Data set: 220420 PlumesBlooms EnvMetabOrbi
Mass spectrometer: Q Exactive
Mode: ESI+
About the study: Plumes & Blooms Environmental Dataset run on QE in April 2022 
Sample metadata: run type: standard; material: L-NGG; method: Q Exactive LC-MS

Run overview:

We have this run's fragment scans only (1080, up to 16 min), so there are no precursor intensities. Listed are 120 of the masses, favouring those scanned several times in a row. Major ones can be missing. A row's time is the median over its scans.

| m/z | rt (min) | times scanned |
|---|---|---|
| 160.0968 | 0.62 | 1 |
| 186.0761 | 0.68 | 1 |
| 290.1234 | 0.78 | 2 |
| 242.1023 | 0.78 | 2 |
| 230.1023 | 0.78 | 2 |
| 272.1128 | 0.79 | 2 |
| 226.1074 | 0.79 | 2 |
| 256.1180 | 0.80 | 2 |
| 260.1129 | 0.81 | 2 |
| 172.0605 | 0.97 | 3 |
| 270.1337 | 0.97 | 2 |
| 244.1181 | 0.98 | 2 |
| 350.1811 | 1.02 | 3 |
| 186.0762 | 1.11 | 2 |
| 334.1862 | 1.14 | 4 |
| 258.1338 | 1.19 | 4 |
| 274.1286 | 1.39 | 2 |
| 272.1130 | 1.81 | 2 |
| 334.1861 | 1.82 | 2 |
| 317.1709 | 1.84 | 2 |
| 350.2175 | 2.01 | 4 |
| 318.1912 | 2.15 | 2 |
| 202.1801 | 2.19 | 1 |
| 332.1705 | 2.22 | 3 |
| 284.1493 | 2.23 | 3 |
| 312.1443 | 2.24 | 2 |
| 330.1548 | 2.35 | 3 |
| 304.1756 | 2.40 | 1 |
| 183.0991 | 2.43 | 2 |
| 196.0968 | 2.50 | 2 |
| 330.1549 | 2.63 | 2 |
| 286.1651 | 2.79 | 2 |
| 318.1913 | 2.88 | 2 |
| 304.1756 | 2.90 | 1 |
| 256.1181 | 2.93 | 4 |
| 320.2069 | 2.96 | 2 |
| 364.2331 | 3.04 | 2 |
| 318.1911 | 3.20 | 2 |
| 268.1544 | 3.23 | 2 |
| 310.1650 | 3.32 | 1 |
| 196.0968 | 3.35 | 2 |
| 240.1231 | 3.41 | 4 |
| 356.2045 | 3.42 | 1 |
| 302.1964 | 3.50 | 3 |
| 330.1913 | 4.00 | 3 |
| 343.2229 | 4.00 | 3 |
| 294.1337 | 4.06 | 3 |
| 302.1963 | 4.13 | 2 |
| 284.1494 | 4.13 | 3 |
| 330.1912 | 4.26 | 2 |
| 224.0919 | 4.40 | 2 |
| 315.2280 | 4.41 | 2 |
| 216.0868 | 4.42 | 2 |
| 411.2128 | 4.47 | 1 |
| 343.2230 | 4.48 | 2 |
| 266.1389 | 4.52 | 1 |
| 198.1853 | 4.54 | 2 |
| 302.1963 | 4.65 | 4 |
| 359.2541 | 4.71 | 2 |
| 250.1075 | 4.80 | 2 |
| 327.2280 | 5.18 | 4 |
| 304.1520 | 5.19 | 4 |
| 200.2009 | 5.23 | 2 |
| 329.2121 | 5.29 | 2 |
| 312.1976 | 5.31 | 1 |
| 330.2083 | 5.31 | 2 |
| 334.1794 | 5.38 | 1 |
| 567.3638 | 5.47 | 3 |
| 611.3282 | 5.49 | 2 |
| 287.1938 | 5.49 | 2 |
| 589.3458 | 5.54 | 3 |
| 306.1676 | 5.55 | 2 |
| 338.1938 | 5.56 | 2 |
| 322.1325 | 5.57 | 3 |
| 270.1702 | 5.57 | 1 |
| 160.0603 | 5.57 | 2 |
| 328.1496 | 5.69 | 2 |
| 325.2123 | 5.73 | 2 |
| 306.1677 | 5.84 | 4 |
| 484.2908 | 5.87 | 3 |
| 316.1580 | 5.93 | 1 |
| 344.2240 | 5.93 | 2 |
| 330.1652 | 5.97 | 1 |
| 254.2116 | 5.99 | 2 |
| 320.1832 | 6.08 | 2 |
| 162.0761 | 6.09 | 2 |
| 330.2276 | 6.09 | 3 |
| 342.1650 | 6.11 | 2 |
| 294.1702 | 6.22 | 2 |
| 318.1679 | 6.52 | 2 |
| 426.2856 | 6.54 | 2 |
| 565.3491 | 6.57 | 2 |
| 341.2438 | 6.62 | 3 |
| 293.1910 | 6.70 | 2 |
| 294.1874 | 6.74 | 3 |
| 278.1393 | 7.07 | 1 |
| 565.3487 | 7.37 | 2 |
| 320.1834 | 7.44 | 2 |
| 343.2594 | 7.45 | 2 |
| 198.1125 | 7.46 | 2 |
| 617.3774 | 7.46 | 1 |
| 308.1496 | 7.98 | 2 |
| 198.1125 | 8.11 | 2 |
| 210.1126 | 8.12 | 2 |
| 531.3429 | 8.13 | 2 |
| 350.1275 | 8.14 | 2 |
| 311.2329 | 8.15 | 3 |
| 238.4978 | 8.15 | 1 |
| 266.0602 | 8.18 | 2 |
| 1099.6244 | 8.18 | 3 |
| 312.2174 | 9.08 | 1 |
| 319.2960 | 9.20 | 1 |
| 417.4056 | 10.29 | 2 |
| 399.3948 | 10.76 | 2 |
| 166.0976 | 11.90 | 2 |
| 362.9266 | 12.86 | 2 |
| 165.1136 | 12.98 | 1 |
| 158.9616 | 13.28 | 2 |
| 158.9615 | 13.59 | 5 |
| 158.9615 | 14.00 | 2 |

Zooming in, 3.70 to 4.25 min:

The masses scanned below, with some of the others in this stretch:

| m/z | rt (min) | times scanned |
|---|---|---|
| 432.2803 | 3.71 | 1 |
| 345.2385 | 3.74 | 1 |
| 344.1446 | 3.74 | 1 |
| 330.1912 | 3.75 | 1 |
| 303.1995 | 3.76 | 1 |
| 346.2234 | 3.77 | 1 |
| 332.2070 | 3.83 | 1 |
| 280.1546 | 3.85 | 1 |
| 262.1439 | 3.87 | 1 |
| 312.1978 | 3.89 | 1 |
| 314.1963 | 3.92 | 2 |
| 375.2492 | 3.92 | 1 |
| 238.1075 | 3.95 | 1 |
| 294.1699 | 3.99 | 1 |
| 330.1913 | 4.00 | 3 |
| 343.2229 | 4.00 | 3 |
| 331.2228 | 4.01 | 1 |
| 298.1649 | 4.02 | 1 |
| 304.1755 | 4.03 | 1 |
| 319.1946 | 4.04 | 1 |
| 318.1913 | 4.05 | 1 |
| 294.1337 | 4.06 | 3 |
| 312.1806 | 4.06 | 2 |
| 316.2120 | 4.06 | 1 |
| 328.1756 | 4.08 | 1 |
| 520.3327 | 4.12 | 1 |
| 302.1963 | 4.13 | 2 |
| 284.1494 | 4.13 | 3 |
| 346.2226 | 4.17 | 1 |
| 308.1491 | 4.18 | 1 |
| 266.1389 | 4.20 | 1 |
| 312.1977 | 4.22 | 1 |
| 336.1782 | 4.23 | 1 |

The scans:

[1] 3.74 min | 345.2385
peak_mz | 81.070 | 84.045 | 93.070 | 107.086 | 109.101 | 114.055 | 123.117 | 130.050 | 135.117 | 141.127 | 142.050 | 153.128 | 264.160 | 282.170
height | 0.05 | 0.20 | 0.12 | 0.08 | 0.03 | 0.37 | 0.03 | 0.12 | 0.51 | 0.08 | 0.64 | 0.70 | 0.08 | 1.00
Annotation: Small ions: 153.128 C10H17O+, 141.127 C9H17O+, 135.117 C10H15+, 114.055 C5H8NO2+, 107.086 C8H11+, 93.070 C7H9+, 84.045 C4H6NO+, 81.070 C6H9+. Possible markers: 84.045 (glutamate or glutamine fragment).

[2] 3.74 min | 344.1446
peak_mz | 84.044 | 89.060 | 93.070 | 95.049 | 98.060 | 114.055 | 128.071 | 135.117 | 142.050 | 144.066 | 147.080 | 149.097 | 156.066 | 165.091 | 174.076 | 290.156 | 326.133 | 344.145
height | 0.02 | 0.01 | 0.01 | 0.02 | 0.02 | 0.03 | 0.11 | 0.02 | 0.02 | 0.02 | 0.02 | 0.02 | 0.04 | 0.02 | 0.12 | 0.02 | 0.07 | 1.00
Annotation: Ion formula probably C14H22N3O7+. This spectrum alone may not be enough to confirm it.
Assigned peaks:
  344.145 precursor
  174.076 C7H12NO4+ loss of C7H10N2O3
  165.091 C10H13O2+ loss of C4H9N3O5
  156.066 C7H10NO3+ loss of C7H12N2O4
  149.097 C10H13O+ loss of C4H9N3O6
  147.080 C10H11O+ loss of C4H11N3O6
  144.066 C6H10NO3+
  135.117 C10H15+
  128.071 C6H10NO2+
  114.055 C5H8NO2+
  98.060 C5H8NO+
  95.049 C6H7O+
  93.070 C7H9+
  89.060 C4H9O2+
  84.044 C4H6NO+

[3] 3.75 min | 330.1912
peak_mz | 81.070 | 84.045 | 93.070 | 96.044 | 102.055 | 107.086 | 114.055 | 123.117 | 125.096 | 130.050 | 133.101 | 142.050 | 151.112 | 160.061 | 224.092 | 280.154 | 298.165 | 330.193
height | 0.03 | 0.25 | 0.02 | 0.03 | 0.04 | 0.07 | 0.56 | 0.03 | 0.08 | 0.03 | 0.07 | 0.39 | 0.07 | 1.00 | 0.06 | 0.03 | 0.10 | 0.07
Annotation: Ion C16H28NO6+, likely [M+H]+ of C16H27NO6; structure open. Likely class: Carboxylic acids and derivatives.
Assigned peaks:
  330.193 precursor
  298.165 C15H24NO5+ loss of CH4O
  160.061 C6H10NO4+ loss of C10H18O2
  151.112 C10H15O+ loss of C6H13NO5
  133.101 C10H13+ loss of C6H15NO6
  125.096 C8H13O+
  114.055 C5H8NO2+
  107.086 C8H11+
  84.045 C4H6NO+

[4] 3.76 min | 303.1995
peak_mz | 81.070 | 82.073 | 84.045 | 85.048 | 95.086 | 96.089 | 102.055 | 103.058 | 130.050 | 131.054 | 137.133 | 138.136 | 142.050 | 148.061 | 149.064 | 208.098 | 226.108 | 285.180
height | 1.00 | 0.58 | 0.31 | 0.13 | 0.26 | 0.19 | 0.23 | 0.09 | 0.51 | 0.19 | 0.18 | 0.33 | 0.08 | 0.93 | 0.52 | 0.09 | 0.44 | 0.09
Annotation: Small ions: 137.133 C10H17+, 102.055 C4H8NO2+, 95.086 C7H11+, 84.045 C4H6NO+, 81.070 C6H9+. Possible markers: 84.045 (glutamate or glutamine fragment).

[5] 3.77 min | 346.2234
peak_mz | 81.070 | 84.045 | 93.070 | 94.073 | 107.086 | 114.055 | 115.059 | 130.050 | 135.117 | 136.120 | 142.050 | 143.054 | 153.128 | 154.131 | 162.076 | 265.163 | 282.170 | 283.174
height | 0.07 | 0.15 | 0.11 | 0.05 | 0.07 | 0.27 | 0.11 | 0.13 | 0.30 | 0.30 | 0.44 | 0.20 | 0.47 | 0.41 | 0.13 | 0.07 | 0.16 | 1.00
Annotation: Ion formula probably C17H32NO6+. A better scan would help confirm this.
Ranked candidates for C17H31NO6 [M+H]+:
  CC(O)C(NC(=O)CCCCCCCCCCCC(=O)O)C(=O)O, p=0.10
  something else, p=0.90
Assigned peaks:
  282.170 C15H24NO4+
  162.076 C6H12NO4+ loss of C11H20O2
  153.128 C10H17O+ loss of C7H15NO5
  135.117 C10H15+
  114.055 C5H8NO2+
  107.086 C8H11+
  93.070 C7H9+
  84.045 C4H6NO+
  81.070 C6H9+

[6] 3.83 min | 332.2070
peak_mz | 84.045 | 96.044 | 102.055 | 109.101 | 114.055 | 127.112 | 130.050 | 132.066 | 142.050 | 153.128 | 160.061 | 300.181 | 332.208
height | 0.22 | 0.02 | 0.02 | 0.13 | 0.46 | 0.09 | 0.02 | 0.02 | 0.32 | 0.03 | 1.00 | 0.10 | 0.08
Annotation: Ion C16H30NO6+, likely [M+H]+ of C16H29NO6; structure open. Likely class: Carboxylic acids and derivatives.
Assigned peaks:
  332.208 precursor
  300.181 C15H26NO5+ loss of CH4O
  160.061 C6H10NO4+ loss of C10H20O2
  127.112 C8H15O+
  114.055 C5H8NO2+
  109.101 C8H13+
  84.045 C4H6NO+

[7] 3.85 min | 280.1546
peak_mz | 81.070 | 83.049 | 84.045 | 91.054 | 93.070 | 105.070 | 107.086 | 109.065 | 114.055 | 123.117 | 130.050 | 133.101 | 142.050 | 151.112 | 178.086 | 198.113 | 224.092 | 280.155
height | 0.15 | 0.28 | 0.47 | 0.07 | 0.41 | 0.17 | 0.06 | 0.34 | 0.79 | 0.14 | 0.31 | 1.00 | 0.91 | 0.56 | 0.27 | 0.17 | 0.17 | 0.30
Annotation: The ion is C15H22NO4+.
Assigned peaks:
  280.155 precursor
  224.092 C11H14NO4+ loss of C4H8
  198.113 C10H16NO3+ loss of C5H6O
  178.086 C10H12NO2+ loss of C5H10O2
  151.112 C10H15O+ loss of C5H7NO3
  133.101 C10H13+ loss of C5H9NO4
  123.117 C9H15+ loss of C6H7NO4
  114.055 C5H8NO2+ loss of C10H14O2
  109.065 C7H9O+ loss of C8H13NO3
  107.086 C8H11+ loss of C7H11NO4
  105.070 C8H9+ loss of C7H13NO4
  93.070 C7H9+ loss of C8H13NO4
  91.054 C7H7+ loss of C8H15NO4
  84.045 C4H6NO+ loss of C11H16O3
  83.049 C5H7O+ loss of C10H15NO3
  81.070 C6H9+ loss of C9H13NO4

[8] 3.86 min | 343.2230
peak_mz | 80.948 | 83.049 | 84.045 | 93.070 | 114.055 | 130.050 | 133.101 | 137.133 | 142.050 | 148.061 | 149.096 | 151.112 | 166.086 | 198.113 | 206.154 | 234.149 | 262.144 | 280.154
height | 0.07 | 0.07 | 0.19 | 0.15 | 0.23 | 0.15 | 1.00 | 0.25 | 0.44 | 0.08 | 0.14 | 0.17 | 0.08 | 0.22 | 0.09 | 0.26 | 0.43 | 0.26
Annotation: Ion formula probably C17H31N2O5+.
Assigned peaks:
  262.144 C15H20NO3+
  234.149 C14H20NO2+
  206.154 C13H20NO+ loss of C4H11NO4
  198.113 C10H16NO3+ loss of C7H15NO2
  166.086 C9H12NO2+ loss of C8H19NO3
  151.112 C10H15O+ loss of C7H16N2O4
  149.096 C10H13O+ loss of C7H18N2O4
  148.061 C5H10NO4+ loss of C12H21NO
  137.133 C10H17+
  133.101 C10H13+
  114.055 C5H8NO2+
  93.070 C7H9+
  84.045 C4H6NO+
  83.049 C5H7O+

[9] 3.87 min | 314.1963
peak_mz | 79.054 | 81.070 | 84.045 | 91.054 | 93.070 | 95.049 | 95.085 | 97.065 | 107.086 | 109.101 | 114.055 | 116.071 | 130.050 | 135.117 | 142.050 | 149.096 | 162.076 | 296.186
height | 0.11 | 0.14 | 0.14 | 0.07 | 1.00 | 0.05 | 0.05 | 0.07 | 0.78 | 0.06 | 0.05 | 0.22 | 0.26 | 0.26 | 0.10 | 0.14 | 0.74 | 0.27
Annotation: Ion C16H28NO5+, likely [M+H]+ of C16H27NO5; structure open.
Assigned peaks:
  296.186 C16H26NO4+ loss of H2O
  162.076 C6H12NO4+ loss of C10H16O
  149.096 C10H13O+ loss of C6H15NO4
  135.117 C10H15+ loss of C6H13NO5
  116.071 C5H10NO2+ loss of C11H18O3
  114.055 C5H8NO2+
  109.101 C8H13+
  107.086 C8H11+
  97.065 C6H9O+
  95.085 C7H11+
  95.049 C6H7O+
  93.070 C7H9+
  91.054 C7H7+
  84.045 C4H6NO+
  81.070 C6H9+
  79.054 C6H7+

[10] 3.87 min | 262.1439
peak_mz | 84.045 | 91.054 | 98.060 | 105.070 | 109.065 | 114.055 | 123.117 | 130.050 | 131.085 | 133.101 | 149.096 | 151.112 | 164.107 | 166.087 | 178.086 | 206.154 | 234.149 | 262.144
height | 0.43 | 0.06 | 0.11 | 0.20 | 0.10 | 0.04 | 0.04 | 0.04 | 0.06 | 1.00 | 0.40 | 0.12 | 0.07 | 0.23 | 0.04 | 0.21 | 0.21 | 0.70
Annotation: The ion is C15H20NO3+.
Assigned peaks:
  262.144 precursor
  234.149 C14H20NO2+ loss of CO
  206.154 C13H20NO+ loss of C2O2
  178.086 C10H12NO2+ loss of C5H8O
  166.087 C9H12NO2+ loss of C6H8O
  164.107 C10H14NO+ loss of C5H6O2
  151.112 C10H15O+ loss of C5H5NO2
  149.096 C10H13O+ loss of C5H7NO2
  133.101 C10H13+ loss of C5H7NO3
  131.085 C10H11+ loss of C5H9NO3
  123.117 C9H15+ loss of C6H5NO3
  109.065 C7H9O+ loss of C8H11NO2
  105.070 C8H9+ loss of C7H11NO3
  98.060 C5H8NO+ loss of C10H12O2
  91.054 C7H7+ loss of C8H13NO3
  84.045 C4H6NO+ loss of C11H14O2

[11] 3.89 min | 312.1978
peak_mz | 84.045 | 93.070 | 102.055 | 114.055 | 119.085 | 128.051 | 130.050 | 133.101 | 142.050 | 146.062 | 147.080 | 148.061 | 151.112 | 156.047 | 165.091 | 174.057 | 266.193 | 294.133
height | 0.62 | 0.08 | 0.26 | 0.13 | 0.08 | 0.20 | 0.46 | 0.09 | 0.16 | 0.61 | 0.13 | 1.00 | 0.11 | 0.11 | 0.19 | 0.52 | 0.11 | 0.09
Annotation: Mass differences fit CH2O2 to 266.193. Small ions: 165.091 C10H13O2+, 151.112 C10H15O+, 133.101 C10H13+, 119.085 C9H11+, 114.055 C5H8NO2+, 102.055 C4H8NO2+, 93.070 C7H9+, 84.045 C4H6NO+. Possible markers: 84.045 (glutamate or glutamine fragment).

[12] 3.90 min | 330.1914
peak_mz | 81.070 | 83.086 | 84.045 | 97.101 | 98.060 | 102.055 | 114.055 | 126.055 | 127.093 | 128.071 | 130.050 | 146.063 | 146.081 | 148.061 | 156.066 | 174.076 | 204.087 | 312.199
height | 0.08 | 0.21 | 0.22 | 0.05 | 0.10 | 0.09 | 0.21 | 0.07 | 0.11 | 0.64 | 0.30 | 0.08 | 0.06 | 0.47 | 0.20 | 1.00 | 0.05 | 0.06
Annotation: The ion is C16H28NO6+.
Assigned peaks:
  204.087 C8H14NO5+ loss of C8H14O
  174.076 C7H12NO4+ loss of C9H16O2
  156.066 C7H10NO3+ loss of C9H18O3
  148.061 C5H10NO4+ loss of C11H18O2
  146.081 C6H12NO3+ loss of C10H16O3
  128.071 C6H10NO2+
  126.055 C6H8NO2+
  114.055 C5H8NO2+
  102.055 C4H8NO2+
  98.060 C5H8NO+
  97.101 C7H13+
  84.045 C4H6NO+
  83.086 C6H11+
  81.070 C6H9+

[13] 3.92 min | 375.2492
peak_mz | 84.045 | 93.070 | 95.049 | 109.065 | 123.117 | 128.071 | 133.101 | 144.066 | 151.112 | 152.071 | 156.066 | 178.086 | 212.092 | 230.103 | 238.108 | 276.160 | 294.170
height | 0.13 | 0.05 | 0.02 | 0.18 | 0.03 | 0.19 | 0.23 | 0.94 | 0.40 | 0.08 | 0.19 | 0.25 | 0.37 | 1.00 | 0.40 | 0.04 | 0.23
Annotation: Ion formula probably C18H35N2O6+.
Assigned peaks:
  294.170 C16H24NO4+
  230.103 C10H16NO5+ loss of C8H19NO
  178.086 C10H12NO2+
  156.066 C7H10NO3+
  152.071 C8H10NO2+
  151.112 C10H15O+
  144.066 C6H10NO3+
  133.101 C10H13+
  128.071 C6H10NO2+
  109.065 C7H9O+
  93.070 C7H9+
  84.045 C4H6NO+

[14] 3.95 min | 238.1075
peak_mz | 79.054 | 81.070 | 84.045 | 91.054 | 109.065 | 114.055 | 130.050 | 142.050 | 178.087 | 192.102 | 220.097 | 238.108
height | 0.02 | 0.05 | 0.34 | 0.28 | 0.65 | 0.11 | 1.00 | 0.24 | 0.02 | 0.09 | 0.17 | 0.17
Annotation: The ion is C12H16NO4+. Likely class: Carboxylic acids and derivatives.
Assigned peaks:
  238.108 precursor
  220.097 C12H14NO3+ loss of H2O
  192.102 C11H14NO2+ loss of CH2O2
  114.055 C5H8NO2+ loss of C7H8O2
  109.065 C7H9O+ loss of C5H7NO3
  91.054 C7H7+ loss of C5H9NO4
  84.045 C4H6NO+ loss of C8H10O3
  81.070 C6H9+ loss of C6H7NO4

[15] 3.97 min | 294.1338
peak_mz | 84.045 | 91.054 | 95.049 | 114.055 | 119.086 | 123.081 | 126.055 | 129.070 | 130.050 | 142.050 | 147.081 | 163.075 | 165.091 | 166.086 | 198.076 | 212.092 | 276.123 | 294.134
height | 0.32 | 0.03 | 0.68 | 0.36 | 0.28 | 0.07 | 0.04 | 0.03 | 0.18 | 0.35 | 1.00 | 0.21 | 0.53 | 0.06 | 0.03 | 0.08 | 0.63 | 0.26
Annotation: Ion C15H20NO5+, likely [M+H]+ of C15H19NO5; structure open. Likely class: Carboxylic acids and derivatives.
Assigned peaks:
  294.134 precursor
  276.123 C15H18NO4+ loss of H2O
  212.092 C10H14NO4+ loss of C5H6O
  166.086 C9H12NO2+ loss of C6H8O3
  165.091 C10H13O2+ loss of C5H7NO3
  163.075 C10H11O2+ loss of C5H9NO3
  147.081 C10H11O+ loss of C5H9NO4
  123.081 C8H11O+ loss of C7H9NO4
  119.086 C9H11+ loss of C6H9NO5
  114.055 C5H8NO2+ loss of C10H12O3
  95.049 C6H7O+ loss of C9H13NO4
  84.045 C4H6NO+

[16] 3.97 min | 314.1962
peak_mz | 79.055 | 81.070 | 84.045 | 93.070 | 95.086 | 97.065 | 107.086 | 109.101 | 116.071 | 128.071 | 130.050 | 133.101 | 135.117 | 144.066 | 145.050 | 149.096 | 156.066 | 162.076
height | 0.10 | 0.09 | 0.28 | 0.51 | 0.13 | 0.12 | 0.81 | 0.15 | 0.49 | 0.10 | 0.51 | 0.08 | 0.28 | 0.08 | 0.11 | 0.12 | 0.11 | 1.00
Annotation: Ion C16H28NO5+, likely [M+H]+ of C16H27NO5; structure open.
Assigned peaks:
  162.076 C6H12NO4+ loss of C10H16O
  156.066 C7H10NO3+ loss of C9H18O2
  149.096 C10H13O+ loss of C6H15NO4
  145.050 C6H9O4+ loss of C10H19NO
  144.066 C6H10NO3+ loss of C10H18O2
  135.117 C10H15+ loss of C6H13NO5
  133.101 C10H13+ loss of C6H15NO5
  128.071 C6H10NO2+ loss of C10H18O3
  116.071 C5H10NO2+ loss of C11H18O3
  109.101 C8H13+
  107.086 C8H11+
  97.065 C6H9O+
  95.086 C7H11+
  93.070 C7H9+
  84.045 C4H6NO+
  81.070 C6H9+
  79.055 C6H7+

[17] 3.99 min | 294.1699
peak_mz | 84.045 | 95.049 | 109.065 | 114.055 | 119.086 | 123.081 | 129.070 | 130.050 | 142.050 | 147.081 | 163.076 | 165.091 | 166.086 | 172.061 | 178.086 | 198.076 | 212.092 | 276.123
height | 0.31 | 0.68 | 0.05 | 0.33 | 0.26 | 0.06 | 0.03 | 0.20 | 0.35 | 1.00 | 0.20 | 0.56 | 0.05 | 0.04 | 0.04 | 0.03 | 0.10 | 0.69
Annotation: Ion formula probably C16H24NO4+.
Assigned peaks:
  212.092 C10H14NO4+ loss of C6H10
  166.086 C9H12NO2+ loss of C7H12O2
  165.091 C10H13O2+ loss of C6H11NO2
  163.076 C10H11O2+ loss of C6H13NO2
  147.081 C10H11O+ loss of C6H13NO3
  123.081 C8H11O+ loss of C8H13NO3
  119.086 C9H11+ loss of C7H13NO4
  114.055 C5H8NO2+ loss of C11H16O2
  109.065 C7H9O+ loss of C9H15NO3
  95.049 C6H7O+ loss of C10H17NO3
  84.045 C4H6NO+

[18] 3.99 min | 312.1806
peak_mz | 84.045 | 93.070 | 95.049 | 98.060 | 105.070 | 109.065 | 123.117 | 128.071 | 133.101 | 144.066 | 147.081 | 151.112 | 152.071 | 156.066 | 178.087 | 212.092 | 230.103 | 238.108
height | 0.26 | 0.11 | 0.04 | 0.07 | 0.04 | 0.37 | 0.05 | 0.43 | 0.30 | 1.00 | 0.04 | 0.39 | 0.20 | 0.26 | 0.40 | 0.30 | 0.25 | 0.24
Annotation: The ion is C16H26NO5+.
Assigned peaks:
  238.108 C12H16NO4+ loss of C4H10O
  230.103 C10H16NO5+ loss of C6H10
  212.092 C10H14NO4+ loss of C6H12O
  178.087 C10H12NO2+ loss of C6H14O3
  156.066 C7H10NO3+ loss of C9H16O2
  152.071 C8H10NO2+ loss of C8H16O3
  151.112 C10H15O+ loss of C6H11NO4
  147.081 C10H11O+ loss of C6H15NO4
  144.066 C6H10NO3+ loss of C10H16O2
  133.101 C10H13+ loss of C6H13NO5
  128.071 C6H10NO2+ loss of C10H16O3
  123.117 C9H15+ loss of C7H11NO5
  109.065 C7H9O+
  105.070 C8H9+
  98.060 C5H8NO+
  95.049 C6H7O+
  93.070 C7H9+
  84.045 C4H6NO+

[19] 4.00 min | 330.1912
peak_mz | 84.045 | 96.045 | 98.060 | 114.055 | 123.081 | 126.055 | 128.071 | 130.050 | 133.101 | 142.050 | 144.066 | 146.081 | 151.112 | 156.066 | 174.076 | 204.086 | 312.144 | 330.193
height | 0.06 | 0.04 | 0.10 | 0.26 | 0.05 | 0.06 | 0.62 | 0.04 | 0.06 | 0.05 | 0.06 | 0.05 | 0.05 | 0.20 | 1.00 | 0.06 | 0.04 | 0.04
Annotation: The ion is C16H28NO6+.
Assigned peaks:
  330.193 precursor
  204.086 C8H14NO5+ loss of C8H14O
  174.076 C7H12NO4+ loss of C9H16O2
  156.066 C7H10NO3+ loss of C9H18O3
  151.112 C10H15O+ loss of C6H13NO5
  146.081 C6H12NO3+ loss of C10H16O3
  144.066 C6H10NO3+ loss of C10H18O3
  133.101 C10H13+ loss of C6H15NO6
  128.071 C6H10NO2+
  126.055 C6H8NO2+
  123.081 C8H11O+
  114.055 C5H8NO2+
  98.060 C5H8NO+
  84.045 C4H6NO+

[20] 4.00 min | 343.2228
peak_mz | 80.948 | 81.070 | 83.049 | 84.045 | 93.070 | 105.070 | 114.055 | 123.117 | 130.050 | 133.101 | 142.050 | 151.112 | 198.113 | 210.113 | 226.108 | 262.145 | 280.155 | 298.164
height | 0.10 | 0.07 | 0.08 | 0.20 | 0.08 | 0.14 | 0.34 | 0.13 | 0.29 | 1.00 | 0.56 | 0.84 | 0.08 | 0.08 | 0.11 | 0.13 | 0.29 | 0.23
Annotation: Ion formula probably C17H31N2O5+.
Assigned peaks:
  298.164 C15H24NO5+ loss of C2H7N
  280.155 C15H22NO4+
  262.145 C15H20NO3+
  226.108 C11H16NO4+ loss of C6H15NO
  210.113 C11H16NO3+ loss of C6H15NO2
  198.113 C10H16NO3+ loss of C7H15NO2
  151.112 C10H15O+ loss of C7H16N2O4
  133.101 C10H13+
  123.117 C9H15+
  114.055 C5H8NO2+
  105.070 C8H9+
  93.070 C7H9+
  84.045 C4H6NO+
  83.049 C5H7O+
  81.070 C6H9+

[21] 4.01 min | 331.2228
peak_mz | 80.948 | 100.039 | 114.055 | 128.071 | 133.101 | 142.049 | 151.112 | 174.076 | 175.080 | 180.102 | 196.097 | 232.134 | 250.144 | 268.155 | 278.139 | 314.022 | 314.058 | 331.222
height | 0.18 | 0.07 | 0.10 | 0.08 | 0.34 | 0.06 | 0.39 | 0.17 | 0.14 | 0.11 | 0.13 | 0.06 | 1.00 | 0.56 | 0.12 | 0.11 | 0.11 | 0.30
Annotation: The ion is C16H31N2O5+. This ion alone may not settle the call.
Assigned peaks:
  331.222 precursor
  268.155 C14H22NO4+
  250.144 C14H20NO3+
  232.134 C14H18NO2+
  180.102 C10H14NO2+
  174.076 C7H12NO4+ loss of C9H19NO
  151.112 C10H15O+ loss of C6H16N2O4
  133.101 C10H13+
  128.071 C6H10NO2+
  114.055 C5H8NO2+
  100.039 C4H6NO2+

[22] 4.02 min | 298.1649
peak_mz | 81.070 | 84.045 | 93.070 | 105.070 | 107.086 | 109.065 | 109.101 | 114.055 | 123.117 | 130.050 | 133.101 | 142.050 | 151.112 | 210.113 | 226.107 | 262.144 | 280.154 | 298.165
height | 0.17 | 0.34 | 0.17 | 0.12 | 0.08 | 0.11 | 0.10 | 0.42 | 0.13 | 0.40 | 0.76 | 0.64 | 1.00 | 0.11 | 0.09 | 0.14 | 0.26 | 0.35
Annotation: The ion is C15H24NO5+.
Assigned peaks:
  298.165 precursor
  280.154 C15H22NO4+ loss of H2O
  262.144 C15H20NO3+ loss of 2 H2O
  226.107 C11H16NO4+ loss of C4H8O
  210.113 C11H16NO3+ loss of C4H8O2
  151.112 C10H15O+ loss of C5H9NO4
  133.101 C10H13+ loss of C5H11NO5
  123.117 C9H15+ loss of C6H9NO5
  114.055 C5H8NO2+ loss of C10H16O3
  109.101 C8H13+ loss of C7H11NO5
  109.065 C7H9O+ loss of C8H15NO4
  107.086 C8H11+ loss of C7H13NO5
  105.070 C8H9+ loss of C7H15NO5
  93.070 C7H9+
  84.045 C4H6NO+
  81.070 C6H9+

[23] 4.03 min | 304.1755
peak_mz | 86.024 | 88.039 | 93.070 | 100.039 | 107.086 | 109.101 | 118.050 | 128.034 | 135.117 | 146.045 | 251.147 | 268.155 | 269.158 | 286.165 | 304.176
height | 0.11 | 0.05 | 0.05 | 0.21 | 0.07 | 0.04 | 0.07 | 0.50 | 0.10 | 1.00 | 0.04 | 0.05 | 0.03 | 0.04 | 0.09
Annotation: Ion C14H26NO6+, likely [M+H]+ of C14H25NO6; structure open. Likely class: Carboxylic acids and derivatives.
Ranked candidates for C14H25NO6 [M+H]+:
  CC(C)=CCCC(C)(O)C(O)CNC(CC(=O)O)C(=O)O (in silico), p=0.12
  something else, p=0.88
Assigned peaks:
  304.176 precursor
  268.155 C14H22NO4+ loss of 2 H2O
  146.045 C5H8NO4+ loss of C9H18O2
  135.117 C10H15+ loss of C4H11NO6
  128.034 C5H6NO3+ loss of C9H20O3
  118.050 C4H8NO3+ loss of C10H18O3
  107.086 C8H11+ loss of C6H15NO6
  100.039 C4H6NO2+
  93.070 C7H9+
  88.039 C3H6NO2+
  86.024 C3H4NO2+

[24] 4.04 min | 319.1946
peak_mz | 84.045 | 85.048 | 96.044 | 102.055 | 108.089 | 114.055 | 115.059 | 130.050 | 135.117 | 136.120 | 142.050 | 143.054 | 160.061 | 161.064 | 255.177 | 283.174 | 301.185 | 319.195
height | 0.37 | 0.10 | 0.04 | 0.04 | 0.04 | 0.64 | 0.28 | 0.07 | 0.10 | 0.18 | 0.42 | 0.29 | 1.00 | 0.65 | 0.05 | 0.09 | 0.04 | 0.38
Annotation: Ion C15H28NO6+, likely [M+H]+ of C15H27NO6; structure open. The selected precursor is its M+1 isotope peak.

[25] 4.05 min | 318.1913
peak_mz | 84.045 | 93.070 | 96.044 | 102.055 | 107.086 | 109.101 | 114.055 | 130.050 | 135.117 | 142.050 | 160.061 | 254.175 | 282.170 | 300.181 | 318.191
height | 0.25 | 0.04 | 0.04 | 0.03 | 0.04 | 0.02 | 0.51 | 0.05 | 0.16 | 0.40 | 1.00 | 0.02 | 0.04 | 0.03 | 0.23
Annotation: Ion C15H28NO6+, likely [M+H]+ of C15H27NO6; structure open.
Assigned peaks:
  318.191 precursor
  282.170 C15H24NO4+ loss of 2 H2O
  160.061 C6H10NO4+ loss of C9H18O2
  135.117 C10H15+ loss of C5H13NO6
  114.055 C5H8NO2+
  84.045 C4H6NO+

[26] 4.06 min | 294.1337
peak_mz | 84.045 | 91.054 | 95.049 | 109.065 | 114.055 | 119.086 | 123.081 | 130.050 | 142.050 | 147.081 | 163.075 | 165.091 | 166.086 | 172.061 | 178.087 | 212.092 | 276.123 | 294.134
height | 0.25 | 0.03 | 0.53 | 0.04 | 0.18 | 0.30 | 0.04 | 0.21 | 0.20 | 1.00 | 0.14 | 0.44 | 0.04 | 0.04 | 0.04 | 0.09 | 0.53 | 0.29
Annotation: The ion is C15H20NO5+. Likely class: Carboxylic acids and derivatives.
Assigned peaks:
  294.134 precursor
  276.123 C15H18NO4+ loss of H2O
  212.092 C10H14NO4+ loss of C5H6O
  172.061 C7H10NO4+ loss of C8H10O
  166.086 C9H12NO2+ loss of C6H8O3
  165.091 C10H13O2+ loss of C5H7NO3
  163.075 C10H11O2+ loss of C5H9NO3
  147.081 C10H11O+ loss of C5H9NO4
  123.081 C8H11O+ loss of C7H9NO4
  119.086 C9H11+ loss of C6H9NO5
  114.055 C5H8NO2+ loss of C10H12O3
  109.065 C7H9O+ loss of C8H11NO4
  95.049 C6H7O+ loss of C9H13NO4
  84.045 C4H6NO+

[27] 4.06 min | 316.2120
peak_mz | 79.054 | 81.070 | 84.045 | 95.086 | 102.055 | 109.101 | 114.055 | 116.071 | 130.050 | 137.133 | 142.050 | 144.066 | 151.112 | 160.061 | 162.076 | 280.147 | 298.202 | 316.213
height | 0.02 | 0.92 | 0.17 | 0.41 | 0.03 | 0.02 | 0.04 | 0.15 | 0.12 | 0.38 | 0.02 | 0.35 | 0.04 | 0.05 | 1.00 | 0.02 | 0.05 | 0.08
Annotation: Ion C16H30NO5+, likely [M+H]+ of C16H29NO5; structure open.
Assigned peaks:
  316.213 precursor
  298.202 C16H28NO4+ loss of H2O
  162.076 C6H12NO4+ loss of C10H18O
  160.061 C6H10NO4+ loss of C10H20O
  144.066 C6H10NO3+ loss of C10H20O2
  137.133 C10H17+ loss of C6H13NO5
  116.071 C5H10NO2+
  95.086 C7H11+
  84.045 C4H6NO+
  81.070 C6H9+

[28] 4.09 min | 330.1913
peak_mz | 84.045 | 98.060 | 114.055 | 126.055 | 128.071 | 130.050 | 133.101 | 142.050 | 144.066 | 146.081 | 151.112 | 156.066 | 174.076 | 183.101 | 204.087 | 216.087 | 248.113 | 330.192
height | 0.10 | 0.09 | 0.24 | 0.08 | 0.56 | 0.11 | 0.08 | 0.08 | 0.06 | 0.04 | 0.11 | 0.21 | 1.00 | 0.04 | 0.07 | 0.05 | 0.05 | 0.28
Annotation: The ion is C16H28NO6+.
Assigned peaks:
  330.192 precursor
  248.113 C10H18NO6+ loss of C6H10
  216.087 C9H14NO5+ loss of C7H14O
  204.087 C8H14NO5+ loss of C8H14O
  183.101 C10H15O3+ loss of C6H13NO3
  174.076 C7H12NO4+ loss of C9H16O2
  156.066 C7H10NO3+ loss of C9H18O3
  151.112 C10H15O+ loss of C6H13NO5
  146.081 C6H12NO3+ loss of C10H16O3
  144.066 C6H10NO3+ loss of C10H18O3
  133.101 C10H13+ loss of C6H15NO6
  128.071 C6H10NO2+
  126.055 C6H8NO2+
  114.055 C5H8NO2+
  98.060 C5H8NO+
  84.045 C4H6NO+

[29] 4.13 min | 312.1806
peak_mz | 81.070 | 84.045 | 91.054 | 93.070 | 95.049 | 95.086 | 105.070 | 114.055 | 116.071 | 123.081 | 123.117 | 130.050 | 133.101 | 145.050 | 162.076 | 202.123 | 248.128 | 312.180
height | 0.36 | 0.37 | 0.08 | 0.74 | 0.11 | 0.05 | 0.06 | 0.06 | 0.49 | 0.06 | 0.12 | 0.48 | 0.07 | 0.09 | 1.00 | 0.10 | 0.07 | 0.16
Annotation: The ion is C16H26NO5+. A better scan would help confirm this.
Assigned peaks:
  312.180 precursor
  248.128 C14H18NO3+
  202.123 C13H16NO+
  162.076 C6H12NO4+ loss of C10H14O
  145.050 C6H9O4+ loss of C10H17NO
  133.101 C10H13+ loss of C6H13NO5
  123.117 C9H15+ loss of C7H11NO5
  123.081 C8H11O+ loss of C8H15NO4
  116.071 C5H10NO2+ loss of C11H16O3
  114.055 C5H8NO2+ loss of C11H18O3
  105.070 C8H9+
  95.086 C7H11+
  95.049 C6H7O+
  93.070 C7H9+
  91.054 C7H7+
  84.045 C4H6NO+
  81.070 C6H9+

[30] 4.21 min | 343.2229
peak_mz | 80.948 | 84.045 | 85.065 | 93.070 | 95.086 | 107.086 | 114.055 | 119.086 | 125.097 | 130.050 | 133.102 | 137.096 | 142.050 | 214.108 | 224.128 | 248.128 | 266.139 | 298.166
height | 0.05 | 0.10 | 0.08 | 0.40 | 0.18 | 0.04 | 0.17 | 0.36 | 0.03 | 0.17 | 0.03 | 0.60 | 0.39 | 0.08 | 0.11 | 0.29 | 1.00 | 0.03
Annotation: Ion formula probably C17H31N2O5+.
Assigned peaks:
  266.139 C14H20NO4+
  248.128 C14H18NO3+
  224.128 C12H18NO3+ loss of C5H13NO2
  214.108 C10H16NO4+ loss of C7H15NO
  137.096 C9H13O+
  119.086 C9H11+
  114.055 C5H8NO2+
  95.086 C7H11+
  93.070 C7H9+
  85.065 C5H9O+
  84.045 C4H6NO+

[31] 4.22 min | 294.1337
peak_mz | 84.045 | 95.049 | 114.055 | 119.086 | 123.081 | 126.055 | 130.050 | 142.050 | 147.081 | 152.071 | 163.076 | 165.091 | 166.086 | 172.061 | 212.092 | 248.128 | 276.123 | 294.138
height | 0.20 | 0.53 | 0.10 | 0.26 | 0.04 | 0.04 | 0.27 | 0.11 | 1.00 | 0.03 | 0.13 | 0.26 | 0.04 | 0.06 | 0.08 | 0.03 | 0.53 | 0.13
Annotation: Ion C15H20NO5+, likely [M+H]+ of C15H19NO5; structure open. Likely class: Carboxylic acids and derivatives.
Assigned peaks:
  276.123 C15H18NO4+ loss of H2O
  212.092 C10H14NO4+ loss of C5H6O
  172.061 C7H10NO4+ loss of C8H10O
  166.086 C9H12NO2+ loss of C6H8O3
  165.091 C10H13O2+ loss of C5H7NO3
  163.076 C10H11O2+ loss of C5H9NO3
  147.081 C10H11O+ loss of C5H9NO4
  126.055 C6H8NO2+ loss of C9H12O3
  119.086 C9H11+ loss of C6H9NO5
  114.055 C5H8NO2+ loss of C10H12O3
  95.049 C6H7O+ loss of C9H13NO4
  84.045 C4H6NO+

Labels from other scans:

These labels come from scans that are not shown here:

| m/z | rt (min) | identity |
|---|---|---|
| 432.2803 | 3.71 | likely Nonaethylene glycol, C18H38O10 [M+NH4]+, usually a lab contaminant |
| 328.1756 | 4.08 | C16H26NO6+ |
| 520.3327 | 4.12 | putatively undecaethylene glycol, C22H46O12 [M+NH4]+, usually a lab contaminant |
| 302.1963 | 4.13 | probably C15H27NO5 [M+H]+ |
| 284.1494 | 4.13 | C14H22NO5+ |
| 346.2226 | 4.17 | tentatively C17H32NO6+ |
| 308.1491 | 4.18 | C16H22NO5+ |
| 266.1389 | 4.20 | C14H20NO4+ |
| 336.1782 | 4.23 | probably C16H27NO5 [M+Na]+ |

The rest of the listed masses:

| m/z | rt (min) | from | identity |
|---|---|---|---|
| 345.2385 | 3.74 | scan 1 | unknown |
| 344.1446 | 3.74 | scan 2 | tentatively C14H22N3O7+ |
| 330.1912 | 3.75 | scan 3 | probably C16H27NO6 [M+H]+ |
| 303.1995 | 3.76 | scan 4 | unknown |
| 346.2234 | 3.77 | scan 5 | tentatively C17H32NO6+ |
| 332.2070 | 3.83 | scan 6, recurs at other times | probably C16H29NO6 [M+H]+ (perhaps background, or a peak's tail) |
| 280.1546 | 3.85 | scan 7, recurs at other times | C15H22NO4+ (perhaps background, or a peak's tail) |
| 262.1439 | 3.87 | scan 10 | C15H20NO3+ |
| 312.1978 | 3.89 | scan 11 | unknown |
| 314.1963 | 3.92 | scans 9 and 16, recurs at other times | probably C16H27NO5 [M+H]+ (perhaps background, or a peak's tail) |
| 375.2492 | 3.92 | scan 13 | tentatively C18H35N2O6+ |
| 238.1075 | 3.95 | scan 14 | C12H16NO4+ |
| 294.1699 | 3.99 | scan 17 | tentatively C16H24NO4+ |
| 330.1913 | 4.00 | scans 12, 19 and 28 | C16H28NO6+ |
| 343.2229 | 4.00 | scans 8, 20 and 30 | tentatively C17H31N2O5+ |
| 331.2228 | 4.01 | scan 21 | probably C16H31N2O5+ |
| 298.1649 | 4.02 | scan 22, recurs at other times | C15H24NO5+ (perhaps background, or a peak's tail) |
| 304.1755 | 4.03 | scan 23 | probably C14H25NO6 [M+H]+ |
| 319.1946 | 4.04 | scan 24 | perhaps an isotope peak of C15H28NO6+ |
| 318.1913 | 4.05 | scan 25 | probably C15H27NO6 [M+H]+ |
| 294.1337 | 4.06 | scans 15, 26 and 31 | probably C15H19NO5 [M+H]+ |
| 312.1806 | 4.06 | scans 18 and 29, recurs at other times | C16H26NO5+ (perhaps background, or a peak's tail) |
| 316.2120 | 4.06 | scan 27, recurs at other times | probably C16H29NO5 [M+H]+ (perhaps background, or a peak's tail) |
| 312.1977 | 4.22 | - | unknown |